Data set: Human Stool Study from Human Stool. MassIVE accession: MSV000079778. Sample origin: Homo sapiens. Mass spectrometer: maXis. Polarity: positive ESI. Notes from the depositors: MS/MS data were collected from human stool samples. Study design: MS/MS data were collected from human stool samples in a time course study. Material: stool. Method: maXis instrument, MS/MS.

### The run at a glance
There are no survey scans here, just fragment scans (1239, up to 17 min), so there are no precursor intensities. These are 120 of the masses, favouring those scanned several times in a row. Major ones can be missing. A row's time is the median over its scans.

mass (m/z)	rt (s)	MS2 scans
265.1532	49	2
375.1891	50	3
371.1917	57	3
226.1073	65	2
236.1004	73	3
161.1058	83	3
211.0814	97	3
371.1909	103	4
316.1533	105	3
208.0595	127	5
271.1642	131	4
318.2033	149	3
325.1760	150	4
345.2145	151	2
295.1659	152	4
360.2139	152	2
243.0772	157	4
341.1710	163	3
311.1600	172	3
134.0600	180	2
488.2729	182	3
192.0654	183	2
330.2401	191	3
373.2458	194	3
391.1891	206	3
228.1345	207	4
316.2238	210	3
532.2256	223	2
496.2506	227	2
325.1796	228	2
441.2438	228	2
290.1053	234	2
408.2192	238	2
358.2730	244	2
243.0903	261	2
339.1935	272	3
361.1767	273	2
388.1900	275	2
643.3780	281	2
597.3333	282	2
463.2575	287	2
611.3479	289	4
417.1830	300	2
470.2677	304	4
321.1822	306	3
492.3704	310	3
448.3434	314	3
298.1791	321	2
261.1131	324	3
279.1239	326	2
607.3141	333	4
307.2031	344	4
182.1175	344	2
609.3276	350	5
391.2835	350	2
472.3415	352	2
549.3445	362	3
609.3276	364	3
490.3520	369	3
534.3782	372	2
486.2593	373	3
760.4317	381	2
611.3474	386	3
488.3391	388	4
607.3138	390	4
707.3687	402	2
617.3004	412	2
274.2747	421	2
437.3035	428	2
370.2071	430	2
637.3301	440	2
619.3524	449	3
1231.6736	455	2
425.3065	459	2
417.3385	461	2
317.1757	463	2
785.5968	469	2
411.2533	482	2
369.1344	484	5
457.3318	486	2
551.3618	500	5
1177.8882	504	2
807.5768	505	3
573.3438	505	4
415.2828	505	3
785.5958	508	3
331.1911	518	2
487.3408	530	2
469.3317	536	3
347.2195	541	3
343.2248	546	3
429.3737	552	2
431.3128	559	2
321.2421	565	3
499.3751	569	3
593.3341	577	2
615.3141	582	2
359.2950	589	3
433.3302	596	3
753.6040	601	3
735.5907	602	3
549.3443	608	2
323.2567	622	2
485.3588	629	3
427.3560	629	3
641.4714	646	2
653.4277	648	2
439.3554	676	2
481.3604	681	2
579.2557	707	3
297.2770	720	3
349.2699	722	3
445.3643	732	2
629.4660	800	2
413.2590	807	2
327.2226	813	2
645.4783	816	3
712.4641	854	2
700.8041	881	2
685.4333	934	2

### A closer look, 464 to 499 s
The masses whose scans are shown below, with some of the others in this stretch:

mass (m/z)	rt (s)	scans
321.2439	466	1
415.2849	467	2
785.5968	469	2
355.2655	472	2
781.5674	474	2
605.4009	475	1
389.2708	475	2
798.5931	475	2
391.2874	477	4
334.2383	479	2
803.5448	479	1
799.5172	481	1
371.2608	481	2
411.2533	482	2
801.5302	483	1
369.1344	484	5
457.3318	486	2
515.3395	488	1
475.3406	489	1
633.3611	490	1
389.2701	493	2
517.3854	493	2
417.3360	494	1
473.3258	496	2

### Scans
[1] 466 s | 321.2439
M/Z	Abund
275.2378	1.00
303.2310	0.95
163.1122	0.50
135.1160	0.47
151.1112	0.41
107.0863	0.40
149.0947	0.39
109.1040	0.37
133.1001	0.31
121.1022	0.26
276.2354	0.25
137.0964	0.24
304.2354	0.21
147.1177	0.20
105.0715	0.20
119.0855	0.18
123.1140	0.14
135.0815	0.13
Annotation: Tentatively 12,15-Epoxy-13,14-dimethyloctadeca-12,14,16-trienoic acid, CC=Cc1oc(CCCCCCCCCCC(=O)O)c(C)c1C or a related isomer (C20H32O3, [M+H]+).
Fragment ions: m/z 105.0715 C8H9+; m/z 107.0863 C8H11+; m/z 119.0855 C9H11+; m/z 121.1022 C9H13+; m/z 133.1001 C10H13+; m/z 135.0815 C9H11O+; m/z 135.1160 C10H15+; m/z 137.0964 C9H13O+; m/z 147.1177 C11H15+; m/z 149.0947 C10H13O+; m/z 151.1112 C10H15O+; m/z 163.1122 C11H15O+; m/z 275.2378 C19H31O+ (loss of CH2O2); m/z 303.2310 C20H31O2+ (loss of H2O)

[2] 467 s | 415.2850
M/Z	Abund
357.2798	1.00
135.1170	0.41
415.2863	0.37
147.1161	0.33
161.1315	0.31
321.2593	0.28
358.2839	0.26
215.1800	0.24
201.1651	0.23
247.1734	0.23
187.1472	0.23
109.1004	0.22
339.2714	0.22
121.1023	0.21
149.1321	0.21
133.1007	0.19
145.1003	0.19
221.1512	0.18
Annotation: Ion C24H40NaO4+, likely [M+Na]+ of C24H40O4; structure open. Class: Steroids and steroid derivatives. A better scan would help confirm this.
Possible structures for C24H40O4 [M+Na]+ (probability): Deoxycholic acid, CC(CCC(=O)O)C1CCC2C3CCC4CC(O)CCC4(C)C3CC(O)C12C (21%); 1beta,3alpha-Dihydroxy-5beta-cholan-24-oic Acid, CC(CCC(=O)O)C1CCC2C3CCC4CC(O)CC(O)C4(C)C3CCC12C (8%); CC(CCC(=O)O)C1CCC2C3CCC4CC(O)CCC4(C)C3C(O)CC12C (6%); 3beta,4beta-Dihydroxy-5beta-cholan-24-oic acid, CC(CCC(=O)O)C1CCC2C3CCC4C(O)C(O)CCC4(C)C3CCC12C (6%); ChenoDeoxyCholic acid, CC(CCC(=O)O)C1CCC2C3C(O)CC4CC(O)CCC4(C)C3CCC12C (5%); none of these (54%)
Fragment ions: m/z 121.1023 C9H13+; m/z 133.1007 C10H13+; m/z 135.1170 C10H15+; m/z 149.1321 C11H17+; m/z 201.1651 C15H21+; m/z 215.1800 C16H23+; m/z 321.2593 C24H33+; m/z 339.2714 C24H35O+; m/z 415.2863 C24H40NaO4+ precursor

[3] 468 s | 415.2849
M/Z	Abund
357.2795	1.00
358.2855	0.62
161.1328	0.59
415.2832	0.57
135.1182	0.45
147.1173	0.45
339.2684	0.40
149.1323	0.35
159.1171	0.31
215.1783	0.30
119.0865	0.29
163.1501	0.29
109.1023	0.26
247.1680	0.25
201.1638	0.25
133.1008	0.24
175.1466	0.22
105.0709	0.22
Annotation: Ion C24H40NaO4+, likely [M+Na]+ of C24H40O4; structure open. Class: Steroids and steroid derivatives. A better scan would help confirm this.
Possible structures for C24H40O4 [M+Na]+ (probability): Deoxycholic acid, CC(CCC(=O)O)C1CCC2C3CCC4CC(O)CCC4(C)C3CC(O)C12C (21%); 1beta,3alpha-Dihydroxy-5beta-cholan-24-oic Acid, CC(CCC(=O)O)C1CCC2C3CCC4CC(O)CC(O)C4(C)C3CCC12C (8%); CC(CCC(=O)O)C1CCC2C3CCC4CC(O)CCC4(C)C3C(O)CC12C (6%); 3beta,4beta-Dihydroxy-5beta-cholan-24-oic acid, CC(CCC(=O)O)C1CCC2C3CCC4C(O)C(O)CCC4(C)C3CCC12C (6%); ChenoDeoxyCholic acid, CC(CCC(=O)O)C1CCC2C3C(O)CC4CC(O)CCC4(C)C3CCC12C (5%); none of these (54%)
Fragment ions: m/z 105.0709 C8H9+; m/z 109.1023 C8H13+; m/z 119.0865 C9H11+; m/z 133.1008 C10H13+; m/z 135.1182 C10H15+; m/z 147.1173 C11H15+; m/z 149.1323 C11H17+; m/z 159.1171 C12H15+; m/z 161.1328 C12H17+; m/z 201.1638 C15H21+; m/z 415.2832 C24H40NaO4+ precursor

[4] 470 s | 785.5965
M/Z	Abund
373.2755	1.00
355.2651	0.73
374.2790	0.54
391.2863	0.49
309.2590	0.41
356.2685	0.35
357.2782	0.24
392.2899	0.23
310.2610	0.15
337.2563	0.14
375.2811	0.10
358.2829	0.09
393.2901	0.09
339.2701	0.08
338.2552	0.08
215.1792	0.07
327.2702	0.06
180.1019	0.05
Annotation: Appears at about the same time as scan 2, and together they fit one molecule, C24H40O4, as [M+Na]+ there and [2M+H]+ here. The ion is then C48H81O8+.
Fragment ions: m/z 215.1792 C16H23+; m/z 309.2590 C23H33+; m/z 327.2702 C23H35O+; m/z 337.2563 C17H37O6+; m/z 339.2701 C24H35O+; m/z 355.2651 C24H35O2+; m/z 357.2782 C24H37O2+; m/z 373.2755 C24H37O3+; m/z 391.2863 C24H39O4+

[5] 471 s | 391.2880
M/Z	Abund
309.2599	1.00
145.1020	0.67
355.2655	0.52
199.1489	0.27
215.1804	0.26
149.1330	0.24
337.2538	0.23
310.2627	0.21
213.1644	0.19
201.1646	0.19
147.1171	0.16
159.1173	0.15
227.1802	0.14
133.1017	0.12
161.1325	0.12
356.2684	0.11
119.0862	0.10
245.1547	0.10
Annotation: Tentatively 12-Ketolithocholic acid, CC(CCC(=O)O)C1CCC2C3CCC4CC(O)CCC4(C)C3CC(=O)C12C (C24H38O4, [M+H]+). Class: Steroids and steroid derivatives.
Possible structures for C24H38O4 [M+H]+ (probability): 12-Ketolithocholic acid, CC(CCC(=O)O)C1CCC2C3CCC4CC(O)CCC4(C)C3CC(=O)C12C (56%); CC(CC(O)C(=O)O)C1CCC2C3CCC4CCCCC4(C)C3CC(=O)C12C (5%); 7beta-Hydroxy-12-oxo-5beta-cholan-24-oic Acid, CC(CCC(=O)O)C1CCC2C3C(O)CC4CCCCC4(C)C3CC(=O)C12C (4%); none of these (35%)
Fragment ions: m/z 119.0862 C9H11+; m/z 133.1017 C10H13+; m/z 145.1020 C11H13+; m/z 147.1171 C11H15+; m/z 149.1330 C11H17+; m/z 159.1173 C12H15+; m/z 161.1325 C12H17+; m/z 199.1489 C15H19+; m/z 201.1646 C15H21+; m/z 213.1644 C16H21+; m/z 215.1804 C16H23+; m/z 227.1802 C17H23+; m/z 245.1547 C16H21O2+; m/z 309.2599 C23H33+; m/z 337.2538 C24H33O+ (loss of 3 H2O); m/z 355.2655 C24H35O2+ (loss of 2 H2O)

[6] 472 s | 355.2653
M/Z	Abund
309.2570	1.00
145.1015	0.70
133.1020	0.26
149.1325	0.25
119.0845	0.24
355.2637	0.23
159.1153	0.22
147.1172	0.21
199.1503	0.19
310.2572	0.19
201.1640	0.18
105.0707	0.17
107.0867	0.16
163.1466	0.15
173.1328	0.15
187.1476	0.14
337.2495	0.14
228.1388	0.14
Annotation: Comes out with scan 5, and together they fit one molecule, C24H38O4, as [M+H]+ there and [M+H-2H2O]+ here. The ion is then C24H35O2+.
Fragment ions: m/z 105.0707 C8H9+; m/z 107.0867 C8H11+; m/z 119.0845 C9H11+; m/z 133.1020 C10H13+; m/z 145.1015 C11H13+; m/z 147.1172 C11H15+; m/z 149.1325 C11H17+; m/z 159.1153 C12H15+; m/z 163.1466 C12H19+; m/z 173.1328 C13H17+; m/z 187.1476 C14H19+; m/z 199.1503 C15H19+; m/z 201.1640 C15H21+; m/z 309.2570 C23H33+ (loss of CH2O2); m/z 337.2495 C24H33O+ (loss of H2O); m/z 355.2637 C24H35O2+ precursor

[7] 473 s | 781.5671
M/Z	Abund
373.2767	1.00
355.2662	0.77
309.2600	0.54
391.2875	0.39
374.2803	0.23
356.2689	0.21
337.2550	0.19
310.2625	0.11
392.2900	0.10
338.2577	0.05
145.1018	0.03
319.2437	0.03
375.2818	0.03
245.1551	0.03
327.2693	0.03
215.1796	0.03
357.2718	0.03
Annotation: Elutes with scan 5, and the two masses fit one molecule, C24H38O4, as [M+H]+ there and [2M+H]+ here. The ion is then C48H77O8+.
Fragment ions: m/z 309.2600 C23H33+; m/z 355.2662 C24H35O2+; m/z 373.2767 C24H37O3+; m/z 391.2875 C24H39O4+

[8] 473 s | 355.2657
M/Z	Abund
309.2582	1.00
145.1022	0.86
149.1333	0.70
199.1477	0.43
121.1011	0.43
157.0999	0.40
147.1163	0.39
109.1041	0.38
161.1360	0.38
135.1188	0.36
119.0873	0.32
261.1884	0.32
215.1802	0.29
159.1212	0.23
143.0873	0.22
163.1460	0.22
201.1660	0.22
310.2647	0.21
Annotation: Appears at about the same time as scan 5, and the two masses fit one molecule, C24H38O4, as [M+H]+ there and [M+H-2H2O]+ here. The ion is then C24H35O2+.
Fragment ions: m/z 119.0873 C9H11+; m/z 121.1011 C9H13+; m/z 145.1022 C11H13+; m/z 147.1163 C11H15+; m/z 149.1333 C11H17+; m/z 157.0999 C12H13+; m/z 163.1460 C12H19+; m/z 199.1477 C15H19+; m/z 215.1802 C16H23+; m/z 309.2582 C23H33+ (loss of CH2O2)

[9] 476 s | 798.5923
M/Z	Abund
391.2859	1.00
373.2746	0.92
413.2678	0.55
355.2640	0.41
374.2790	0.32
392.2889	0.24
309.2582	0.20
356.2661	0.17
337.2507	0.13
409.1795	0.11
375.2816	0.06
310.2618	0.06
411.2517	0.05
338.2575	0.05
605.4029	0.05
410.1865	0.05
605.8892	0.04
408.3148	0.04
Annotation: Appears at about the same time as scan 5, and the two masses fit one molecule, C24H38O4, as [M+H]+ there and [2M+NH4]+ here. Tentatively 12-Ketolithocholic acid, CC(CCC(=O)O)C1CCC2C3CCC4CC(O)CCC4(C)C3CC(=O)C12C or a related isomer (C24H38O4, [2M+NH4]+). Another ion of the same compound would help confirm this.
Fragment ions: m/z 309.2582 C23H33+; m/z 337.2507 C24H33O+; m/z 355.2640 C24H35O2+; m/z 373.2746 C24H37O3+; m/z 391.2859 C24H39O4+; m/z 408.3148 C24H42NO4+; m/z 409.1795 C28H25O3+; m/z 411.2517 C26H35O4+; m/z 413.2678 C26H37O4+; m/z 605.4029 C35H57O8+

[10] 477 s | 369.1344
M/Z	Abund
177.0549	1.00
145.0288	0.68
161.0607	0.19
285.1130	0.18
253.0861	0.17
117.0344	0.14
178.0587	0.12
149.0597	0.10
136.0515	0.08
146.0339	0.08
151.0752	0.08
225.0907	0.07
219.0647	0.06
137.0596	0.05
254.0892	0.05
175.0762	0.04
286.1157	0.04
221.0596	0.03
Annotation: [M+H]+ of C21H20O6, probably curcumin, COc1cc(C=CC(=O)CC(=O)C=Cc2ccc(O)c(OC)c2)ccc1O.
Possible structures for C21H20O6 [M+H]+ (probability): curcumin, COc1cc(C=CC(=O)CC(=O)C=Cc2ccc(O)c(OC)c2)ccc1O (85%); none of these (15%)
Fragment ions: m/z 117.0344 C8H5O+; m/z 137.0596 C8H9O2+; m/z 145.0288 C9H5O2+; m/z 149.0597 C9H9O2+ (piece *C=Cc1ccc(O)c(OC)c1); m/z 151.0752 C9H11O2+ (piece *C=Cc1ccc(O)c(OC)c1); m/z 161.0607 C10H9O2+; m/z 175.0762 C11H11O2+; m/z 177.0549 C10H9O3+ feruloyl acylium; m/z 219.0647 C12H11O4+ (piece *C(=O)CC(=O)C=Cc1ccc(O)c(OC)c1); m/z 225.0907 C15H13O2+; m/z 253.0861 C16H13O3+; m/z 285.1130 C17H17O4+ (loss of C4H4O2)

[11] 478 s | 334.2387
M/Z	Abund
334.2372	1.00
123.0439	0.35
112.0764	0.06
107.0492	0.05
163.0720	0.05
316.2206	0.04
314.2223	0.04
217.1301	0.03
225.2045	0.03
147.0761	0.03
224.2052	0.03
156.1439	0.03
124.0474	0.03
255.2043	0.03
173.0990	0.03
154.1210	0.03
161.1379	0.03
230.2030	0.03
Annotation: Ion formula probably C20H32NO3+.
Fragment ions: m/z 107.0492 C7H7O+; m/z 112.0764 C6H10NO+; m/z 123.0439 C7H7O2+; m/z 154.1210 C9H16NO+; m/z 334.2372 C20H32NO3+ precursor

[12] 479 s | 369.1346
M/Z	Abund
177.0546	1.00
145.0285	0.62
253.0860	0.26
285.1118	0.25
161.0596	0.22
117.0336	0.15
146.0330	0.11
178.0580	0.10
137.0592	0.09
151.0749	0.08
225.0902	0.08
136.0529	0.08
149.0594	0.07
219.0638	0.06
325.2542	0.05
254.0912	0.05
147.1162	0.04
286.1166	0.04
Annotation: [M+H]+ of C21H20O6, probably curcumin, COc1cc(C=CC(=O)CC(=O)C=Cc2ccc(O)c(OC)c2)ccc1O.
Possible structures for C21H20O6 [M+H]+ (probability): curcumin, COc1cc(C=CC(=O)CC(=O)C=Cc2ccc(O)c(OC)c2)ccc1O (84%); none of these (16%)
Fragment ions: m/z 117.0336 C8H5O+; m/z 137.0592 C8H9O2+; m/z 145.0285 C9H5O2+; m/z 147.1162 C11H15+; m/z 149.0594 C9H9O2+ (piece *C=Cc1ccc(O)c(OC)c1); m/z 151.0749 C9H11O2+ (piece *C=Cc1ccc(O)c(OC)c1); m/z 161.0596 C10H9O2+; m/z 177.0546 C10H9O3+ feruloyl acylium; m/z 219.0638 C12H11O4+ (piece *C(=O)CC(=O)C=Cc1ccc(O)c(OC)c1); m/z 225.0902 C15H13O2+; m/z 253.0860 C16H13O3+; m/z 285.1118 C17H17O4+ (loss of C4H4O2)

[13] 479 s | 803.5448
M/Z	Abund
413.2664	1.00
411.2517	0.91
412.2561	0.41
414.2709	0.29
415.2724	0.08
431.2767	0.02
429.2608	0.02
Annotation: Elutes with scan 5, and the two masses fit one molecule, C24H38O4, as [M+H]+ there and [2M+Na]+ here. That would make the ion C48H76NaO8+.

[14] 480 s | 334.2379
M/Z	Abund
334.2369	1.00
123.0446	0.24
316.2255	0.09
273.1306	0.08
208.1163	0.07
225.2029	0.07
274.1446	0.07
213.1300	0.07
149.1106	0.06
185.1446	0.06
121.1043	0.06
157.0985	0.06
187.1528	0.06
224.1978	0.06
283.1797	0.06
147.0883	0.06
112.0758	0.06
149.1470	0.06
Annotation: Ion formula probably C20H32NO3+.

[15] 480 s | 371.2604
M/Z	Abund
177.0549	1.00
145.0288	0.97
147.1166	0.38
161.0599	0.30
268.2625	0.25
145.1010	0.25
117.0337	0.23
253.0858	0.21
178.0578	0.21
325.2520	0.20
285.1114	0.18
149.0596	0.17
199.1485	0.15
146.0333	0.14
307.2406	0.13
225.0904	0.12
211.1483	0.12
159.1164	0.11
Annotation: Tentatively 3,12-Diketocholanic acid, CC(CCC(=O)O)C1CCC2C3CCC4CC(=O)CCC4(C)C3CC(=O)C12C (C24H36O4, [M+H-H2O]+). Class: Steroids and steroid derivatives. A better scan would help confirm this.
Possible structures for C24H36O4 [M+H-H2O]+ (probability): 3,12-Diketocholanic acid, CC(CCC(=O)O)C1CCC2C3CCC4CC(=O)CCC4(C)C3CC(=O)C12C (56%); 7,12-Dioxo-5beta-cholan-24-oic acid, CC(CCC(=O)O)C1CCC2C3C(=O)CC4CCCCC4(C)C3CC(=O)C12C (4%); none of these (40%)
Fragment ions: m/z 117.0337 C8H5O+; m/z 145.0288 C9H5O2+; m/z 145.1010 C11H13+; m/z 147.1166 C11H15+; m/z 149.0596 C9H9O2+; m/z 159.1164 C12H15+; m/z 161.0599 C10H9O2+; m/z 177.0549 C10H9O3+; m/z 199.1485 C15H19+; m/z 211.1483 C16H19+; m/z 307.2406 C23H31+ (loss of CH2O2 + H2O); m/z 325.2520 C23H33O+ (loss of CH2O2)

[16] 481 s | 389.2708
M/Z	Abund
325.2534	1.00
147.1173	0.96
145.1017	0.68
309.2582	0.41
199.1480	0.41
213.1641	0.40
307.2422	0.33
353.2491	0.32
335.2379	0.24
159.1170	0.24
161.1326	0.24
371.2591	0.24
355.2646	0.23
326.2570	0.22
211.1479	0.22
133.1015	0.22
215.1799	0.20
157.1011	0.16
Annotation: Tentatively 3,12-Diketocholanic acid, CC(CCC(=O)O)C1CCC2C3CCC4CC(=O)CCC4(C)C3CC(=O)C12C (C24H36O4, [M+H]+). Class: Steroids and steroid derivatives.
Possible structures for C24H36O4 [M+H]+ (probability): 3,12-Diketocholanic acid, CC(CCC(=O)O)C1CCC2C3CCC4CC(=O)CCC4(C)C3CC(=O)C12C (68%); 7,12-Dioxo-5beta-cholan-24-oic acid, CC(CCC(=O)O)C1CCC2C3C(=O)CC4CCCCC4(C)C3CC(=O)C12C (3%); none of these (29%)
Fragment ions: m/z 133.1015 C10H13+; m/z 145.1017 C11H13+; m/z 147.1173 C11H15+; m/z 157.1011 C12H13+; m/z 159.1170 C12H15+; m/z 161.1326 C12H17+; m/z 199.1480 C15H19+; m/z 211.1479 C16H19+; m/z 213.1641 C16H21+; m/z 215.1799 C16H23+; m/z 307.2422 C23H31+; m/z 309.2582 C23H33+ (loss of CH4O4); m/z 325.2534 C23H33O+ (loss of CH2O2 + H2O); m/z 335.2379 C24H31O+ (loss of 3 H2O); m/z 353.2491 C24H33O2+ (loss of 2 H2O); m/z 371.2591 C24H35O3+ (loss of H2O)

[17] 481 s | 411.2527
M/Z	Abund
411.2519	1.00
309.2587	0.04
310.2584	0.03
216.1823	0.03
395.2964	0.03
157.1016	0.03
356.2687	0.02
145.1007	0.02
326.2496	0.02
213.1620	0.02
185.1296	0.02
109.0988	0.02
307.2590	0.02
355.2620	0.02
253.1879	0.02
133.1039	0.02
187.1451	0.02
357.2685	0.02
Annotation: Ion formula C24H36NaO4+; adduct and structure open. Another ion of the same compound would help confirm this.

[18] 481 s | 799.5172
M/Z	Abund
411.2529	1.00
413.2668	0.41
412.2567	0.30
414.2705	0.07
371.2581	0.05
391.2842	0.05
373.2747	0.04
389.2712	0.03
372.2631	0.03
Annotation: Elutes with scan 15, and together they fit one molecule, C24H36O4, as [M+H-H2O]+ there and [2M+Na]+ here. So this ion is probably C48H72NaO8+.

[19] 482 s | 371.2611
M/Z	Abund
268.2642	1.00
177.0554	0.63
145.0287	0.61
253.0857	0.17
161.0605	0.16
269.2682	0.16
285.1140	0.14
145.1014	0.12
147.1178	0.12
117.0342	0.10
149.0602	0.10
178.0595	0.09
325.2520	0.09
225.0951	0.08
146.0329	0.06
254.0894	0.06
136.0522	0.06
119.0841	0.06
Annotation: Ion formula probably C24H35O3+. A better scan would help confirm this.
Fragment ions: m/z 117.0342 C8H5O+; m/z 119.0841 C9H11+; m/z 145.0287 C9H5O2+; m/z 145.1014 C11H13+; m/z 147.1178 C11H15+; m/z 149.0602 C9H9O2+; m/z 161.0605 C10H9O2+; m/z 177.0554 C10H9O3+; m/z 325.2520 C23H33O+ (loss of CH2O2)

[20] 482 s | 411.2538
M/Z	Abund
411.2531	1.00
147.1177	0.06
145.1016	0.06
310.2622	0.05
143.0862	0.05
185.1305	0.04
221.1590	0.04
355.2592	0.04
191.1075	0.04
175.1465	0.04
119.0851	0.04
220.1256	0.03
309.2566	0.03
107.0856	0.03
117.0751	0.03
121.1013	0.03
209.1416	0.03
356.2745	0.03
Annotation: Tentatively 3,12-Diketocholanic acid, CC(CCC(=O)O)C1CCC2C3CCC4CC(=O)CCC4(C)C3CC(=O)C12C (C24H36O4, [M+Na]+). Class: Steroids and steroid derivatives. Another ion of the same compound would help confirm this.
Fragment ions: m/z 107.0856 C8H11+; m/z 119.0851 C9H11+; m/z 121.1013 C9H13+; m/z 143.0862 C11H11+; m/z 145.1016 C11H13+; m/z 147.1177 C11H15+; m/z 191.1075 C12H15O2+; m/z 411.2531 C24H36NaO4+ precursor

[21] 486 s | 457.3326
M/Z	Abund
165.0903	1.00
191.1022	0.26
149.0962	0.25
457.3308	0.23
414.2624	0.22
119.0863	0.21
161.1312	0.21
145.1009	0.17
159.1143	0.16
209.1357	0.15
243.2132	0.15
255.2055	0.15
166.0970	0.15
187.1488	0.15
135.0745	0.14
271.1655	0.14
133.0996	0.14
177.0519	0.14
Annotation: Ion formula probably C29H45O4+.
Possible structures for C29H44O4 [M+H]+ (probability): CC(=CCCC(C)=CCCC1(C)CCc2c(C)c(O)c(C)c(C)c2O1)CCC=C(CO)CO (37%); none of these (63%)
Fragment ions: m/z 119.0863 C9H11+; m/z 133.0996 C10H13+; m/z 145.1009 C11H13+; m/z 149.0962 C10H13O+; m/z 161.1312 C12H17+; m/z 165.0903 C10H13O2+; m/z 187.1488 C14H19+; m/z 243.2132 C18H27+; m/z 457.3308 C29H45O4+ precursor

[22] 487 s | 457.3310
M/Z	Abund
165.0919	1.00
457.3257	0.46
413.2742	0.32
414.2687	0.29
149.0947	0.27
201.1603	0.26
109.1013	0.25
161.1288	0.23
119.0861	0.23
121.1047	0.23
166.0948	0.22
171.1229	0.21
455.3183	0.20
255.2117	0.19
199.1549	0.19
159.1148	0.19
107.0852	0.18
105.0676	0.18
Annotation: Ion formula probably C29H45O4+.

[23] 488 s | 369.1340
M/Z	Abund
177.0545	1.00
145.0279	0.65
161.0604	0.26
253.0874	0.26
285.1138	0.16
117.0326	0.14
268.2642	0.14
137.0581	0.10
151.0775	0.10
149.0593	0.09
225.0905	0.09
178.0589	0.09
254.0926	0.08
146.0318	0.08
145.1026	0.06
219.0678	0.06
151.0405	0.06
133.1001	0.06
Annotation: [M+H]+ of C21H20O6, probably curcumin, COc1cc(C=CC(=O)CC(=O)C=Cc2ccc(O)c(OC)c2)ccc1O.
Possible structures for C21H20O6 [M+H]+ (probability): curcumin, COc1cc(C=CC(=O)CC(=O)C=Cc2ccc(O)c(OC)c2)ccc1O (82%); none of these (18%)
Fragment ions: m/z 117.0326 C8H5O+; m/z 133.1001 C10H13+; m/z 137.0581 C8H9O2+; m/z 145.0279 C9H5O2+; m/z 145.1026 C11H13+; m/z 149.0593 C9H9O2+ (piece *C=Cc1ccc(O)c(OC)c1); m/z 151.0405 C8H7O3+; m/z 161.0604 C10H9O2+; m/z 177.0545 C10H9O3+ feruloyl acylium; m/z 225.0905 C15H13O2+; m/z 253.0874 C16H13O3+; m/z 285.1138 C17H17O4+ (loss of C4H4O2)

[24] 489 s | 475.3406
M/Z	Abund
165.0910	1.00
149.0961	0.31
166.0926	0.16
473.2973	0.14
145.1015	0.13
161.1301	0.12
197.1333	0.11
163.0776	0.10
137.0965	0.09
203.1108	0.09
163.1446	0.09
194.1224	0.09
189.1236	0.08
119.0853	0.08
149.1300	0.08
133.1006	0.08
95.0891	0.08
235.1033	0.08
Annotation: Ion formula probably C29H47O5+.
Fragment ions: m/z 119.0853 C9H11+; m/z 133.1006 C10H13+; m/z 137.0965 C9H13O+; m/z 145.1015 C11H13+; m/z 149.0961 C10H13O+; m/z 165.0910 C10H13O2+; m/z 197.1333 C15H17+

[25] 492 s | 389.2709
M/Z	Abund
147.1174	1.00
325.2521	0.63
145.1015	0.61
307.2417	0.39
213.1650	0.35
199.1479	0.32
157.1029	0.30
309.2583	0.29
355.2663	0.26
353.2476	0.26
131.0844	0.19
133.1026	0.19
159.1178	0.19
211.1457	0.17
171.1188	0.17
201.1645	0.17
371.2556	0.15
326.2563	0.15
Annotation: Tentatively 3,12-Diketocholanic acid, CC(CCC(=O)O)C1CCC2C3CCC4CC(=O)CCC4(C)C3CC(=O)C12C (C24H36O4, [M+H]+). Class: Steroids and steroid derivatives.
Possible structures for C24H36O4 [M+H]+ (probability): 3,12-Diketocholanic acid, CC(CCC(=O)O)C1CCC2C3CCC4CC(=O)CCC4(C)C3CC(=O)C12C (66%); 7,12-Dioxo-5beta-cholan-24-oic acid, CC(CCC(=O)O)C1CCC2C3C(=O)CC4CCCCC4(C)C3CC(=O)C12C (3%); none of these (31%)
Fragment ions: m/z 131.0844 C10H11+; m/z 133.1026 C10H13+; m/z 145.1015 C11H13+; m/z 147.1174 C11H15+; m/z 157.1029 C12H13+; m/z 159.1178 C12H15+; m/z 199.1479 C15H19+; m/z 201.1645 C15H21+; m/z 211.1457 C16H19+; m/z 213.1650 C16H21+; m/z 307.2417 C23H31+; m/z 309.2583 C23H33+ (loss of CH4O4); m/z 325.2521 C23H33O+ (loss of CH2O2 + H2O); m/z 353.2476 C24H33O2+ (loss of 2 H2O); m/z 371.2556 C24H35O3+ (loss of H2O)

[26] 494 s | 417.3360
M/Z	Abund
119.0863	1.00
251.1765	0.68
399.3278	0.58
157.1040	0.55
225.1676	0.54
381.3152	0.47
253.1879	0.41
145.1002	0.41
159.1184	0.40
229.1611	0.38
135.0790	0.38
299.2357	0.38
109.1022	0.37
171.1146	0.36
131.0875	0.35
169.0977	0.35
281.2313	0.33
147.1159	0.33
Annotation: Ion formula C27H45O3+; adduct and structure open. Class: Steroids and steroid derivatives.
Possible structures (probability): Calcitriol, C=C1C(=CC=C2CCCC3(C)C2CCC3C(C)CCCC(C)(C)O)CC(O)CC1O as [M+H]+ (11%); 5beta-Bufol, CC(CCCC(C)(O)CO)C1CCC2C3C(O)CC4CC(O)CCC4(C)C3CC(O)C12C as [M+H-2H2O]+ (4%); Secalciferol, C=C1CCC(O)CC1=CC=C1CCCC2(C)C1CCC2C(C)CCC(O)C(C)(C)O as [M+H]+ (4%); none of these (81%)
Fragment ions: m/z 109.1022 C8H13+; m/z 119.0863 C9H11+; m/z 135.0790 C9H11O+; m/z 145.1002 C11H13+; m/z 147.1159 C11H15+; m/z 159.1184 C12H15+; m/z 229.1611 C16H21O+; m/z 299.2357 C21H31O+; m/z 381.3152 C27H41O+ (loss of 2 H2O); m/z 399.3278 C27H43O2+ (loss of H2O)

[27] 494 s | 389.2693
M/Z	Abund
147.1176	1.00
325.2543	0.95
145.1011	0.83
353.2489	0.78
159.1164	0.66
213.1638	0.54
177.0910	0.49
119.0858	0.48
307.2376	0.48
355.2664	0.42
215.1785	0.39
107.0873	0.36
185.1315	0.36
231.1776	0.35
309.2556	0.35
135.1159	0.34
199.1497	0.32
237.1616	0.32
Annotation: Tentatively 3,12-Diketocholanic acid, CC(CCC(=O)O)C1CCC2C3CCC4CC(=O)CCC4(C)C3CC(=O)C12C (C24H36O4, [M+H]+). Class: Steroids and steroid derivatives.
Possible structures for C24H36O4 [M+H]+ (probability): 3,12-Diketocholanic acid, CC(CCC(=O)O)C1CCC2C3CCC4CC(=O)CCC4(C)C3CC(=O)C12C (62%); none of these (38%)
Fragment ions: m/z 107.0873 C8H11+; m/z 119.0858 C9H11+; m/z 135.1159 C10H15+; m/z 145.1011 C11H13+; m/z 147.1176 C11H15+; m/z 159.1164 C12H15+; m/z 177.0910 C11H13O2+; m/z 185.1315 C14H17+; m/z 199.1497 C15H19+; m/z 213.1638 C16H21+; m/z 215.1785 C16H23+; m/z 309.2556 C23H33+ (loss of CH4O4); m/z 325.2543 C23H33O+ (loss of CH2O2 + H2O); m/z 353.2489 C24H33O2+ (loss of 2 H2O)

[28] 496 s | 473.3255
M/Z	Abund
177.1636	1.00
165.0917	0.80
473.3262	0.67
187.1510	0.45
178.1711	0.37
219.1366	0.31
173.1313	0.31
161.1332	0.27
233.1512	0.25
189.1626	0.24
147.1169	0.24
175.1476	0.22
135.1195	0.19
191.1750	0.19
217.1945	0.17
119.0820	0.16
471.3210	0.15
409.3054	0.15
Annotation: Ion formula probably C29H45O5+.
Fragment ions: m/z 147.1169 C11H15+; m/z 161.1332 C12H17+; m/z 165.0917 C10H13O2+; m/z 173.1313 C13H17+; m/z 175.1476 C13H19+; m/z 177.1636 C13H21+; m/z 189.1626 C14H21+; m/z 217.1945 C16H25+; m/z 219.1366 C14H19O2+; m/z 233.1512 C15H21O2+; m/z 409.3054 C28H41O2+ (loss of CH2O2 + H2O)

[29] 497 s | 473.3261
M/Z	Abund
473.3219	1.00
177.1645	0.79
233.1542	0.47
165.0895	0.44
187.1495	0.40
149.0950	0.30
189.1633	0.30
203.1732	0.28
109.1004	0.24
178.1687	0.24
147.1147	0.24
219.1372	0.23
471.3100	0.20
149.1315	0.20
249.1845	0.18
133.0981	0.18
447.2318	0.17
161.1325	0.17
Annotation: Ion formula probably C29H45O5+. Another ion of the same compound would help confirm this.
Fragment ions: m/z 109.1004 C8H13+; m/z 149.0950 C10H13O+; m/z 149.1315 C11H17+; m/z 161.1325 C12H17+; m/z 165.0895 C10H13O2+; m/z 177.1645 C13H21+; m/z 187.1495 C14H19+; m/z 189.1633 C14H21+; m/z 219.1372 C14H19O2+; m/z 233.1542 C15H21O2+; m/z 249.1845 C16H25O2+; m/z 473.3219 C29H45O5+ precursor

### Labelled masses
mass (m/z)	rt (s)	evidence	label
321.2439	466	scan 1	tentatively 12,15-Epoxy-13,14-dimethyloctadeca-12,14,16-trienoic acid or an isomer, C20H32O3 [M+H]+
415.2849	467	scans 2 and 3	probably C24H40O4 [M+Na]+
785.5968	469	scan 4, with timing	probably [2M+H]+ of the molecule that gives 415.2849 (C24H40O4)
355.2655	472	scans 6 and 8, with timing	probably [M+H-2H2O]+ of the molecule that gives 391.2874 (tentatively 12-Ketolithocholic acid)
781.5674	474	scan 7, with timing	probably [2M+H]+ of the molecule that gives 391.2874 (tentatively 12-Ketolithocholic acid)
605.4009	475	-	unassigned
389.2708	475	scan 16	tentatively 3,12-Diketocholanic acid, C24H36O4 [M+H]+
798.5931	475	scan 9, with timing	probably [2M+NH4]+ of the molecule that gives 391.2874 (tentatively 12-Ketolithocholic acid)
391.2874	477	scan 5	tentatively 12-Ketolithocholic acid, C24H38O4 [M+H]+
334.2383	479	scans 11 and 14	tentatively C20H32NO3+
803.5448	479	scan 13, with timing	probably [2M+Na]+ of the molecule that gives 391.2874 (tentatively 12-Ketolithocholic acid)
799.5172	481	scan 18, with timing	probably [2M+Na]+ of the molecule that gives 411.2533 (tentatively 3,12-Diketocholanic acid)
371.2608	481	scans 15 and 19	tentatively 3,12-Diketocholanic acid, C24H36O4 [M+H-H2O]+
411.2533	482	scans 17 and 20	tentatively 3,12-Diketocholanic acid, C24H36O4 [M+Na]+
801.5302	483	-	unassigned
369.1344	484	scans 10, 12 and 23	likely curcumin, C21H20O6 [M+H]+
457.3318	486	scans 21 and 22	tentatively C29H45O4+
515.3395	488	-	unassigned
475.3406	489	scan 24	tentatively C29H47O5+
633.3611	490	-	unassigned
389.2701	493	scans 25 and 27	tentatively 3,12-Diketocholanic acid, C24H36O4 [M+H]+
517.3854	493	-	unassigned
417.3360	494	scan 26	C27H45O3+
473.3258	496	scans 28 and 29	tentatively C29H45O5+

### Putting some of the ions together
- At 467 s, 2 masses probably come from one molecule, C24H40O4: 415.2849 [M+Na]+ and 785.5968 [2M+H]+.
- At 477 s, 5 masses probably come from one molecule, tentatively 12-Ketolithocholic acid (C24H38O4): 391.2874 [M+H]+, 355.2655 [M+H-2H2O]+, 781.5674 [2M+H]+, 803.5448 [2M+Na]+ and 798.5931 [2M+NH4]+.
- At 482 s, 2 masses probably come from one molecule, tentatively 3,12-Diketocholanic acid (C24H36O4): 411.2533 [M+Na]+ and 799.5172 [2M+Na]+.